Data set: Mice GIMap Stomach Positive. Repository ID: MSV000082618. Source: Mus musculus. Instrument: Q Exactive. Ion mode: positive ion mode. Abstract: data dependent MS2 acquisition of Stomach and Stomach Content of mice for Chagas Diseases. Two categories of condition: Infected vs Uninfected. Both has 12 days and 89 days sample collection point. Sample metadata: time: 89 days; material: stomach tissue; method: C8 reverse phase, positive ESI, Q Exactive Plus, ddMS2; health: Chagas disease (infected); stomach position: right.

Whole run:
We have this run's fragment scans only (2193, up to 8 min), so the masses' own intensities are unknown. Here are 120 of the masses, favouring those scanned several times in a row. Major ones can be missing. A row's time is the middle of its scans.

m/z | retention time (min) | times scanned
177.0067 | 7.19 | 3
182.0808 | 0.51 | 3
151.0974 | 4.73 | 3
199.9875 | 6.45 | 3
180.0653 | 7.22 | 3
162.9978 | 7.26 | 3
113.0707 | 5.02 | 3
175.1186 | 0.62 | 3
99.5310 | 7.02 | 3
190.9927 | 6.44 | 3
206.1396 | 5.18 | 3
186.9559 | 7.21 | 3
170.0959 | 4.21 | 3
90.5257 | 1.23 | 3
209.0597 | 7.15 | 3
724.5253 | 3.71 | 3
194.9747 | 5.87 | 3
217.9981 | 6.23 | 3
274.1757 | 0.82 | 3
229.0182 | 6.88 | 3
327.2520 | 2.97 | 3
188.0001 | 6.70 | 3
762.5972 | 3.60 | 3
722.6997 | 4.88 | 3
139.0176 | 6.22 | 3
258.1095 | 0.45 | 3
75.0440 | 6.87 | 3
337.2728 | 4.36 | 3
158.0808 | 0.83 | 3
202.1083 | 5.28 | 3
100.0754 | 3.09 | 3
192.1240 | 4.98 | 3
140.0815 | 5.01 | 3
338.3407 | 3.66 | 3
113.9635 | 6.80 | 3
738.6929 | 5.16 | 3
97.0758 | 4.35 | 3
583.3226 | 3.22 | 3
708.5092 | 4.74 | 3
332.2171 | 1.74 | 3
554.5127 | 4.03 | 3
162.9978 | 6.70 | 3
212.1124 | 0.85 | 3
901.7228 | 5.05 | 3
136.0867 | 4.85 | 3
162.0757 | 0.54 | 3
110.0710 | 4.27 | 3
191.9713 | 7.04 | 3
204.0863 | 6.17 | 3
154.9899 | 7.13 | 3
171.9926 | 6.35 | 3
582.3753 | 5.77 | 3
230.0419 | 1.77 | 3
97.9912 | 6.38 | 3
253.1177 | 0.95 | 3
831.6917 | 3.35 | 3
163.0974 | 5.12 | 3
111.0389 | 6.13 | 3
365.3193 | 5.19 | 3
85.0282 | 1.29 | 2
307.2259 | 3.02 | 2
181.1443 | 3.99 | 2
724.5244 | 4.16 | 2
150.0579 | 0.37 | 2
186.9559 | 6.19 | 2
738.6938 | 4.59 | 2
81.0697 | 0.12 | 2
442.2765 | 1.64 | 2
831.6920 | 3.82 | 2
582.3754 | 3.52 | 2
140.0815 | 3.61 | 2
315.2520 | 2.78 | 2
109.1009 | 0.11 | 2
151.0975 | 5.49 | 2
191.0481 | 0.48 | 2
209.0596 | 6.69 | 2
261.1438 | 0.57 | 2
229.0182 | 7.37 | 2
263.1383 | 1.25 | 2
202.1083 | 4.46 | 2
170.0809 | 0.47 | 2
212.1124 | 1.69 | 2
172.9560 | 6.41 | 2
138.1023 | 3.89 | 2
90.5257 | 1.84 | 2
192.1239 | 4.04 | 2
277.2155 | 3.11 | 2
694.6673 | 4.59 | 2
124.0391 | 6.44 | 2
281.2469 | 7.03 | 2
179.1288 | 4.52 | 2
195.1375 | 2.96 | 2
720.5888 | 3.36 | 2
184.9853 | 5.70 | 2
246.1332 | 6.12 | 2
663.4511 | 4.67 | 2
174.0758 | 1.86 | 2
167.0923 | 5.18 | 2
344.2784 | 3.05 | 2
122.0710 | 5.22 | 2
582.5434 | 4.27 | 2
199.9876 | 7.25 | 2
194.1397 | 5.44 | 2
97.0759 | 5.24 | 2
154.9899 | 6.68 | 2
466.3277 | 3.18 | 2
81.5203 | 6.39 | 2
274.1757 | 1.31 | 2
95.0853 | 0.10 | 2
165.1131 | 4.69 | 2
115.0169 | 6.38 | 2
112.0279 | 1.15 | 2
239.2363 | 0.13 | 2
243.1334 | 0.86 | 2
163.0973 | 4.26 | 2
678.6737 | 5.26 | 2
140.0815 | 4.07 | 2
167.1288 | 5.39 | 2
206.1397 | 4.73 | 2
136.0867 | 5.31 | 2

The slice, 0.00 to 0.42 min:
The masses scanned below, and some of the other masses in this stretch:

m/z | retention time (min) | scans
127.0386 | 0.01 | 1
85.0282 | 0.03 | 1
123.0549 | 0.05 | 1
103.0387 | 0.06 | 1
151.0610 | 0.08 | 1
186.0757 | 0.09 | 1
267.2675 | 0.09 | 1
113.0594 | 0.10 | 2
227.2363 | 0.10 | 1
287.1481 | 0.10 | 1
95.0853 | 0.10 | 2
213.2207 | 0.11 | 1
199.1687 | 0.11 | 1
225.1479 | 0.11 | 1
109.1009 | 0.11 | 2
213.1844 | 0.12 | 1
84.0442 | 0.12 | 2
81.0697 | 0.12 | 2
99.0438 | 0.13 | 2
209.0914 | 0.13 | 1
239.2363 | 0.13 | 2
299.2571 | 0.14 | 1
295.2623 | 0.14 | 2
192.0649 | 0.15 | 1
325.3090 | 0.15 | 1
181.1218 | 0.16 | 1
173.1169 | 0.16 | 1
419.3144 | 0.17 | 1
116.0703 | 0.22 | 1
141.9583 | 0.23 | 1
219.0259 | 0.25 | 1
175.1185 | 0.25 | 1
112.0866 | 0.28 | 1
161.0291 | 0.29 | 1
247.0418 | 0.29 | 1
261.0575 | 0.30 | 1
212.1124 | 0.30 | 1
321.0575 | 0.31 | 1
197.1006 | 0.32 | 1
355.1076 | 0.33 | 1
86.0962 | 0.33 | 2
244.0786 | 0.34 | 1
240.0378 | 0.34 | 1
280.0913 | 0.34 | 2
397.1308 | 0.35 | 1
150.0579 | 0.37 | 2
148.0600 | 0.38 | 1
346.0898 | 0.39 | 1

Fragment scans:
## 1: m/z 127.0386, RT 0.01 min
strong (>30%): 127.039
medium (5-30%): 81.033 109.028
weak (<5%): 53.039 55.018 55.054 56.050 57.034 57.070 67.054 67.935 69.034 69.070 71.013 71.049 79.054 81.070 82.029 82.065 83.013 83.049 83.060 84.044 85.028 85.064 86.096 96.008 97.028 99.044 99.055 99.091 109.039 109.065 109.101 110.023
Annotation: Composition C6H7O3+; not identified further.
Assigned peaks:
53.039 = C4H5+
55.018 = C3H3O+
55.054 = C4H7+
57.034 = C3H5O+
69.034 = C4H5O+
71.013 = C3H3O2+
71.049 = C4H7O+
81.033 = C5H5O+
83.013 = C4H3O2+
83.049 = C5H7O+
85.028 = C4H5O2+
97.028 = C5H5O2+
99.044 = C5H7O2+
109.028 = C6H5O2+
127.039 = C6H7O3+ (precursor)

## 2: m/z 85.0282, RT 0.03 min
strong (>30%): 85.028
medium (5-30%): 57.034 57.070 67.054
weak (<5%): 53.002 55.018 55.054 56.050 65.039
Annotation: Ion C4H5O2+, likely [M+H]+ of C4H4O2; structure open.
Assigned peaks:
55.018 = C3H3O+
57.034 = C3H5O+
85.028 = C4H5O2+ (precursor)

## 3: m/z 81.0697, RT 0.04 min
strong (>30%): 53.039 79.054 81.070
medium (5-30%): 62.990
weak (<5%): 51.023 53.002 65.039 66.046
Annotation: Composition C6H9+; not identified further.

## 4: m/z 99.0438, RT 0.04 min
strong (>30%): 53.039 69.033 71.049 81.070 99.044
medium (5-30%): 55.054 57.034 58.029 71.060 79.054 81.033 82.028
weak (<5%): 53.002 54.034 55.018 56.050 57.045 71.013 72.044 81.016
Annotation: Composition C5H7O2+; not identified further. A better scan would help confirm this.
Assigned peaks:
53.002 = C3HO+
53.039 = C4H5+
55.018 = C3H3O+
55.054 = C4H7+
57.034 = C3H5O+
69.033 = C4H5O+
71.013 = C3H3O2+
71.049 = C4H7O+
81.033 = C5H5O+
99.044 = C5H7O2+ (precursor)

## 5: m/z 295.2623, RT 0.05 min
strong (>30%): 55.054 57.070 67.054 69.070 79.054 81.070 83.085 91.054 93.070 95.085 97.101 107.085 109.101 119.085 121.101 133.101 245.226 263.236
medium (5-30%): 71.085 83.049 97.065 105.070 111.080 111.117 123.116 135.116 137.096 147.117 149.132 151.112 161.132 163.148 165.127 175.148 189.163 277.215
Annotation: A weak lead: FA 18:1;O methyl ester, C19H36O3, [M+H-H2O]+.
Assigned peaks:
55.054 = C4H7+
57.070 = C4H9+
67.054 = C5H7+
69.070 = C5H9+
71.085 = C5H11+
79.054 = C6H7+
81.070 = C6H9+
83.049 = C5H7O+
83.085 = C6H11+
91.054 = C7H7+
93.070 = C7H9+
95.085 = C7H11+
97.065 = C6H9O+
97.101 = C7H13+
105.070 = C8H9+
107.085 = C8H11+
109.101 = C8H13+
111.080 = C7H11O+
111.117 = C8H15+
119.085 = C9H11+
121.101 = C9H13+
123.116 = C9H15+
133.101 = C10H13+
135.116 = C10H15+
137.096 = C9H13O+
147.117 = C11H15+
149.132 = C11H17+
151.112 = C10H15O+
161.132 = C12H17+
163.148 = C12H19+
165.127 = C11H17O+
245.226 = C18H29+
263.236 = C18H31O+

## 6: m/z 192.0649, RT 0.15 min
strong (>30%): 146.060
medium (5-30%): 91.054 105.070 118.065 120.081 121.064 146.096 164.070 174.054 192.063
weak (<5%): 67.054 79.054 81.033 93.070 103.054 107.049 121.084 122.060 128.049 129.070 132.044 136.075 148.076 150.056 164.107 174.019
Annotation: Ion C10H10NO3+, likely [M+H]+ of C10H9NO3; structure open.
Assigned peaks:
91.054 = C7H7+
105.070 = C8H9+
118.065 = C8H8N+
120.081 = C8H10N+
121.064 = C8H9O+
132.044 = C8H6NO+
146.060 = C9H8NO+
164.070 = C9H10NO2+
174.054 = C10H8NO2+
192.063 = C10H10NO3+ (precursor)
Chance of each structure for C10H9NO3 [M+H]+:
0.48 (2-oxo-2,3-dihydro-1H-indol-3-yl)acetic acid, O=C(O)CC1C(O)=Nc2ccccc21
0.10 5-hydroxyindole-3-acetic acid, O=C(O)Cc1c[nH]c2ccc(O)cc12
0.42 none of these

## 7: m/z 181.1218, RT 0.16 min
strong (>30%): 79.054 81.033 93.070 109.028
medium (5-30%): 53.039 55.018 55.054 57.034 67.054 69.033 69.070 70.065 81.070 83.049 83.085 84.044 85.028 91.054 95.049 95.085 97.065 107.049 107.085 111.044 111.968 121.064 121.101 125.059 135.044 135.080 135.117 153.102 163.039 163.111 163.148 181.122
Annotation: Precursor ion composition C11H17O2+; no structure assigned.
Assigned peaks:
53.039 = C4H5+
55.018 = C3H3O+
55.054 = C4H7+
57.034 = C3H5O+
67.054 = C5H7+
69.033 = C4H5O+
69.070 = C5H9+
79.054 = C6H7+
81.033 = C5H5O+
81.070 = C6H9+
83.049 = C5H7O+
83.085 = C6H11+
85.028 = C4H5O2+
91.054 = C7H7+
93.070 = C7H9+
95.049 = C6H7O+
95.085 = C7H11+
97.065 = C6H9O+
107.049 = C7H7O+
107.085 = C8H11+
109.028 = C6H5O2+
111.044 = C6H7O2+
121.064 = C8H9O+
121.101 = C9H13+
125.059 = C7H9O2+
135.080 = C9H11O+
135.117 = C10H15+
163.111 = C11H15O+
181.122 = C11H17O2+ (precursor)

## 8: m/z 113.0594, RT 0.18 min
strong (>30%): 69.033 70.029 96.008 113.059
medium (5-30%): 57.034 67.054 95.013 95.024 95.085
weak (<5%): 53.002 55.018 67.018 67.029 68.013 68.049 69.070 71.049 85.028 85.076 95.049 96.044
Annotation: Composition C6H9O2+; not identified further.

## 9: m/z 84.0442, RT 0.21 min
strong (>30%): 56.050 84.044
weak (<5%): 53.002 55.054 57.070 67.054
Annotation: Ion C4H6NO+, likely [M+H]+ of C4H5NO; structure open.
Assigned peaks:
56.050 = C3H6N+
84.044 = C4H6NO+ (precursor)

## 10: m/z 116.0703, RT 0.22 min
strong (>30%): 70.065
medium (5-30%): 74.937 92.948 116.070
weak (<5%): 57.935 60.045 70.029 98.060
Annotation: Composition C5H10NO2+; not identified further. Class: Carboxylic acids and derivatives. May be an in-source fragment.
Assigned peaks:
70.065 = C4H8N+
116.070 = C5H10NO2+ (precursor)

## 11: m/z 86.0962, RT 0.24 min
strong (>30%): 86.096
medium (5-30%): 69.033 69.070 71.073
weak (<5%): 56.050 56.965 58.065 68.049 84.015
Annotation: Ion C5H12N+, likely [M+H]+ of C5H11N; structure open. A better scan would help confirm this.
Assigned peaks:
56.050 = C3H6N+
58.065 = C3H8N+
69.070 = C5H9+
86.096 = C5H12N+ (precursor)
Chance of each structure for C5H11N [M+H]+:
0.18 3-methylbut-3-en-2-amine, C=C(C)C(C)N
0.05 pent-2-en-3-amine, CC=C(N)CC
0.05 2,2-dimethylcyclopropan-1-amine, CC1(C)CC1N
0.03 pent-3-en-2-amine, CC=CC(C)N
0.69 none of these

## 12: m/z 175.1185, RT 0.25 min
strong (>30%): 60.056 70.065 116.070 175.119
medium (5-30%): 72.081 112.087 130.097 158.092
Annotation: Putatively Arginine (C6H14N4O2, [M+H]+): C(CNC(=N)N)CC(N)C(=O)O. Belongs to Carboxylic acids and derivatives.
Assigned peaks:
70.065 = C4H8N+
72.081 = C4H10N+
112.087 = C5H10N3+
116.070 = C5H10NO2+
130.097 = C5H12N3O+
158.092 = C6H12N3O2+
175.119 = C6H15N4O2+ (precursor)

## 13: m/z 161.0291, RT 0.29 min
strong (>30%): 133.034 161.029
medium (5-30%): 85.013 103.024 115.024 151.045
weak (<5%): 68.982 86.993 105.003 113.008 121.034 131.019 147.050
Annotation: Reads as magnesium adduct ion (MgC4H9O5+).

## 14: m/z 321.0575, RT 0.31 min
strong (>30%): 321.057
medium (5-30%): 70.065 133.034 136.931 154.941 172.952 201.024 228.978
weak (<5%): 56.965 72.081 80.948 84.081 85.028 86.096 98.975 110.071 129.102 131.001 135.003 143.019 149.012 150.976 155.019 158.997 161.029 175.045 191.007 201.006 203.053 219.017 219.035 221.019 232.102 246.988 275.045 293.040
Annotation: Low-mass fragments fit 110.071 C5H8N3+, 84.081 C5H10N+, 72.081 C4H10N+, 70.065 C4H8N+. Often a marker: 70.065 (proline immonium); isomers are possible. No formula scored well. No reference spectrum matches.

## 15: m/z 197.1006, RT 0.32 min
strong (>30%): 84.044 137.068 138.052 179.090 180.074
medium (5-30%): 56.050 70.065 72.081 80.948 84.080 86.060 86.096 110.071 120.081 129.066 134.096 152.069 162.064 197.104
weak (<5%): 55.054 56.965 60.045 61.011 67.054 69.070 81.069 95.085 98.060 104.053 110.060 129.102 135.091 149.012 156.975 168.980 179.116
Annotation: Elutes with scan 12, and together they fit one molecule, C6H14N4O2, as [M+H]+ there and [M+Na]+ here. Likely Arginine, NC(N)=NCCCC(N)C(=O)O (C6H14N4O2, [M+Na]+). Class: Carboxylic acids and derivatives.
Assigned peaks:
56.050 = C3H6N+
70.065 = C4H8N+
72.081 = C4H10N+
84.044 = C4H6NO+
84.080 = C5H10N+
86.060 = C4H8NO+
86.096 = C5H12N+
110.071 = C5H8N3+
129.066 = C5H9N2O2+
137.068 = C5H10N2NaO+
138.052 = C5H9NNaO2+
179.090 = C6H12N4NaO+
180.074 = C6H11N3NaO2+
Chance of each structure for C6H14N4O2 [M+Na]+:
0.77 Arginine, NC(N)=NCCCC(N)C(=O)O
0.23 none of these

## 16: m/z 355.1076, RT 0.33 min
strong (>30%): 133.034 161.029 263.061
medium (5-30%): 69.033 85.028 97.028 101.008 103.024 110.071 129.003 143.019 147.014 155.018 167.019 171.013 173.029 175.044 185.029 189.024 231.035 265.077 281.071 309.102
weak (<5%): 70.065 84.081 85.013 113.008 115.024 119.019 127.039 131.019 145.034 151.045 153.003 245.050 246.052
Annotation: Low-mass fragments fit 110.071 C5H8N3+, 97.028 C5H5O2+, 85.028 C4H5O2+, 69.033 C4H5O+. No formula scored well. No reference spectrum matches.

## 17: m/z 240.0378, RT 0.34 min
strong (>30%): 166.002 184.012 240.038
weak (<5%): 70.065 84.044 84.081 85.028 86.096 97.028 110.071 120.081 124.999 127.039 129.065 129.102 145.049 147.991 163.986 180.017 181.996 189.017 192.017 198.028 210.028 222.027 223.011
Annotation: Low-mass fragments fit 85.028 C4H5O2+, 84.044 C4H6NO+. No formula scored well. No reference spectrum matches.

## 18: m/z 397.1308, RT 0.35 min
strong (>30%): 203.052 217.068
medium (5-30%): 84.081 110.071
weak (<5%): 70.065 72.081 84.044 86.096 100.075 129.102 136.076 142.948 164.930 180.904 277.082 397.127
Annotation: Precursor loses C6H12O6 to 217.068. Low-mass fragments fit 110.071 C5H8N3+, 84.081 C5H10N+. Often a marker: 110.071 (histidine immonium); isomers are possible. No formula scored well. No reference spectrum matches.

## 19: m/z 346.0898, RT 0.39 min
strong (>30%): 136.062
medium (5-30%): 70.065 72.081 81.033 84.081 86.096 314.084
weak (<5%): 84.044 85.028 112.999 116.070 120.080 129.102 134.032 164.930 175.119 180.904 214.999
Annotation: [M+H]+ of C11H16N5O6P; a weak lead is COP(=O)(O)OCC1OC(n2cnc3c(N)ncnc32)CC1O or something close to it. Class: Purine nucleotides.
Assigned peaks:
70.065 = C4H8N+
72.081 = C4H10N+
81.033 = C5H5O+
84.081 = C5H10N+
86.096 = C5H12N+
120.080 = C8H10N+
136.062 = C5H6N5+
Chance of each structure for C11H16N5O6P [M+H]+:
0.13 COP(=O)(O)OCC1OC(n2cnc3c(N)ncnc32)CC1O
0.13 COC1CC(n2cnc3c(N)ncnc32)OC1COP(=O)(O)O
0.74 none of these

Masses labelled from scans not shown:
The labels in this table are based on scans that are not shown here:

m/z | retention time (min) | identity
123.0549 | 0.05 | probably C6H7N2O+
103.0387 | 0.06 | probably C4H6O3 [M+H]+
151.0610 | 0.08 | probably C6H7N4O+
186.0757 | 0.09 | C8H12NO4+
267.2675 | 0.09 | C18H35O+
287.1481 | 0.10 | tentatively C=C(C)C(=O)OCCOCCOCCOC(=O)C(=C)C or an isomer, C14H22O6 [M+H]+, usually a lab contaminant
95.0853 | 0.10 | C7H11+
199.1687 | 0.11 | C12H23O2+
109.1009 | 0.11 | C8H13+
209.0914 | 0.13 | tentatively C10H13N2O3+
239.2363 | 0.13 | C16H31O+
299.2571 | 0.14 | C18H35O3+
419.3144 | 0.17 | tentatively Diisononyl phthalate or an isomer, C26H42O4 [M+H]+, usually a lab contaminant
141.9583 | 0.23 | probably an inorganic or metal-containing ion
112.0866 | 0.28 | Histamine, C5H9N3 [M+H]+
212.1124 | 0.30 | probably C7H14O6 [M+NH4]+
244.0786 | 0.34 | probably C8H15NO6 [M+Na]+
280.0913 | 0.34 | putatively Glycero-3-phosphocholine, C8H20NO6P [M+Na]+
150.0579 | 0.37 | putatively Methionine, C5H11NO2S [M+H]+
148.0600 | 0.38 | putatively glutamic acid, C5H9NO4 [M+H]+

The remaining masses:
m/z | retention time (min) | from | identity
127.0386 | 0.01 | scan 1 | C6H7O3+
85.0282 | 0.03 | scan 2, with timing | probably [M+H-H2O]+ of the molecule that gives 103.0387 (C4H6O3)
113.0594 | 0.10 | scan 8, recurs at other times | probably C6H9O2+ (perhaps background, or a peak's tail)
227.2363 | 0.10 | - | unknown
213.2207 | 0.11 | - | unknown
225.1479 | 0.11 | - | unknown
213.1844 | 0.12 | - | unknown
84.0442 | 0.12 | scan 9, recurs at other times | probably C4H5NO [M+H]+ (perhaps background, or a peak's tail)
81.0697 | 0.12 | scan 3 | probably C6H9+
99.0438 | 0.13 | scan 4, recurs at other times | probably C5H7O2+ (perhaps background, or a peak's tail)
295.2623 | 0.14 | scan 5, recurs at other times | tentatively FA 18:1;O methyl ester, C19H36O3 [M+H-H2O]+ (perhaps background, or a peak's tail)
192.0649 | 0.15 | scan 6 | probably C10H9NO3 [M+H]+
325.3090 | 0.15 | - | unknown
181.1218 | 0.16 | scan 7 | C11H17O2+
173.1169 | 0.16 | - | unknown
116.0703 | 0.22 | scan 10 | C5H10NO2+
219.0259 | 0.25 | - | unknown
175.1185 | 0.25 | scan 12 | putatively Arginine, C6H14N4O2 [M+H]+
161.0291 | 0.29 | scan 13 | probably a magnesium adduct ion
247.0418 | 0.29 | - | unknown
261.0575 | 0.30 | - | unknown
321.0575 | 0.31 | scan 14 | unknown
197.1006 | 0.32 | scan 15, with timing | probably [M+Na]+ of the molecule that gives 175.1185 (putatively Arginine)
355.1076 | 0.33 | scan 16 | unknown
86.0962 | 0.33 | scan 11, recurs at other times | probably C5H11N [M+H]+ (perhaps background, or a peak's tail)
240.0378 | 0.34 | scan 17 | unknown
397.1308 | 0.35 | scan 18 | unknown
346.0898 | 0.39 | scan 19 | tentatively COP(=O)(O)OCC1OC(n2cnc3c(N)ncnc32)CC1O or an isomer, C11H16N5O6P [M+H]+

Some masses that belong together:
- At 0.06 min, 2 masses probably come from one molecule, C4H6O3: 103.0387 [M+H]+ and 85.0282 [M+H-H2O]+.
- At 0.25 min, 2 masses probably come from one molecule, putatively Arginine (C6H14N4O2): 175.1185 [M+H]+ and 197.1006 [M+Na]+.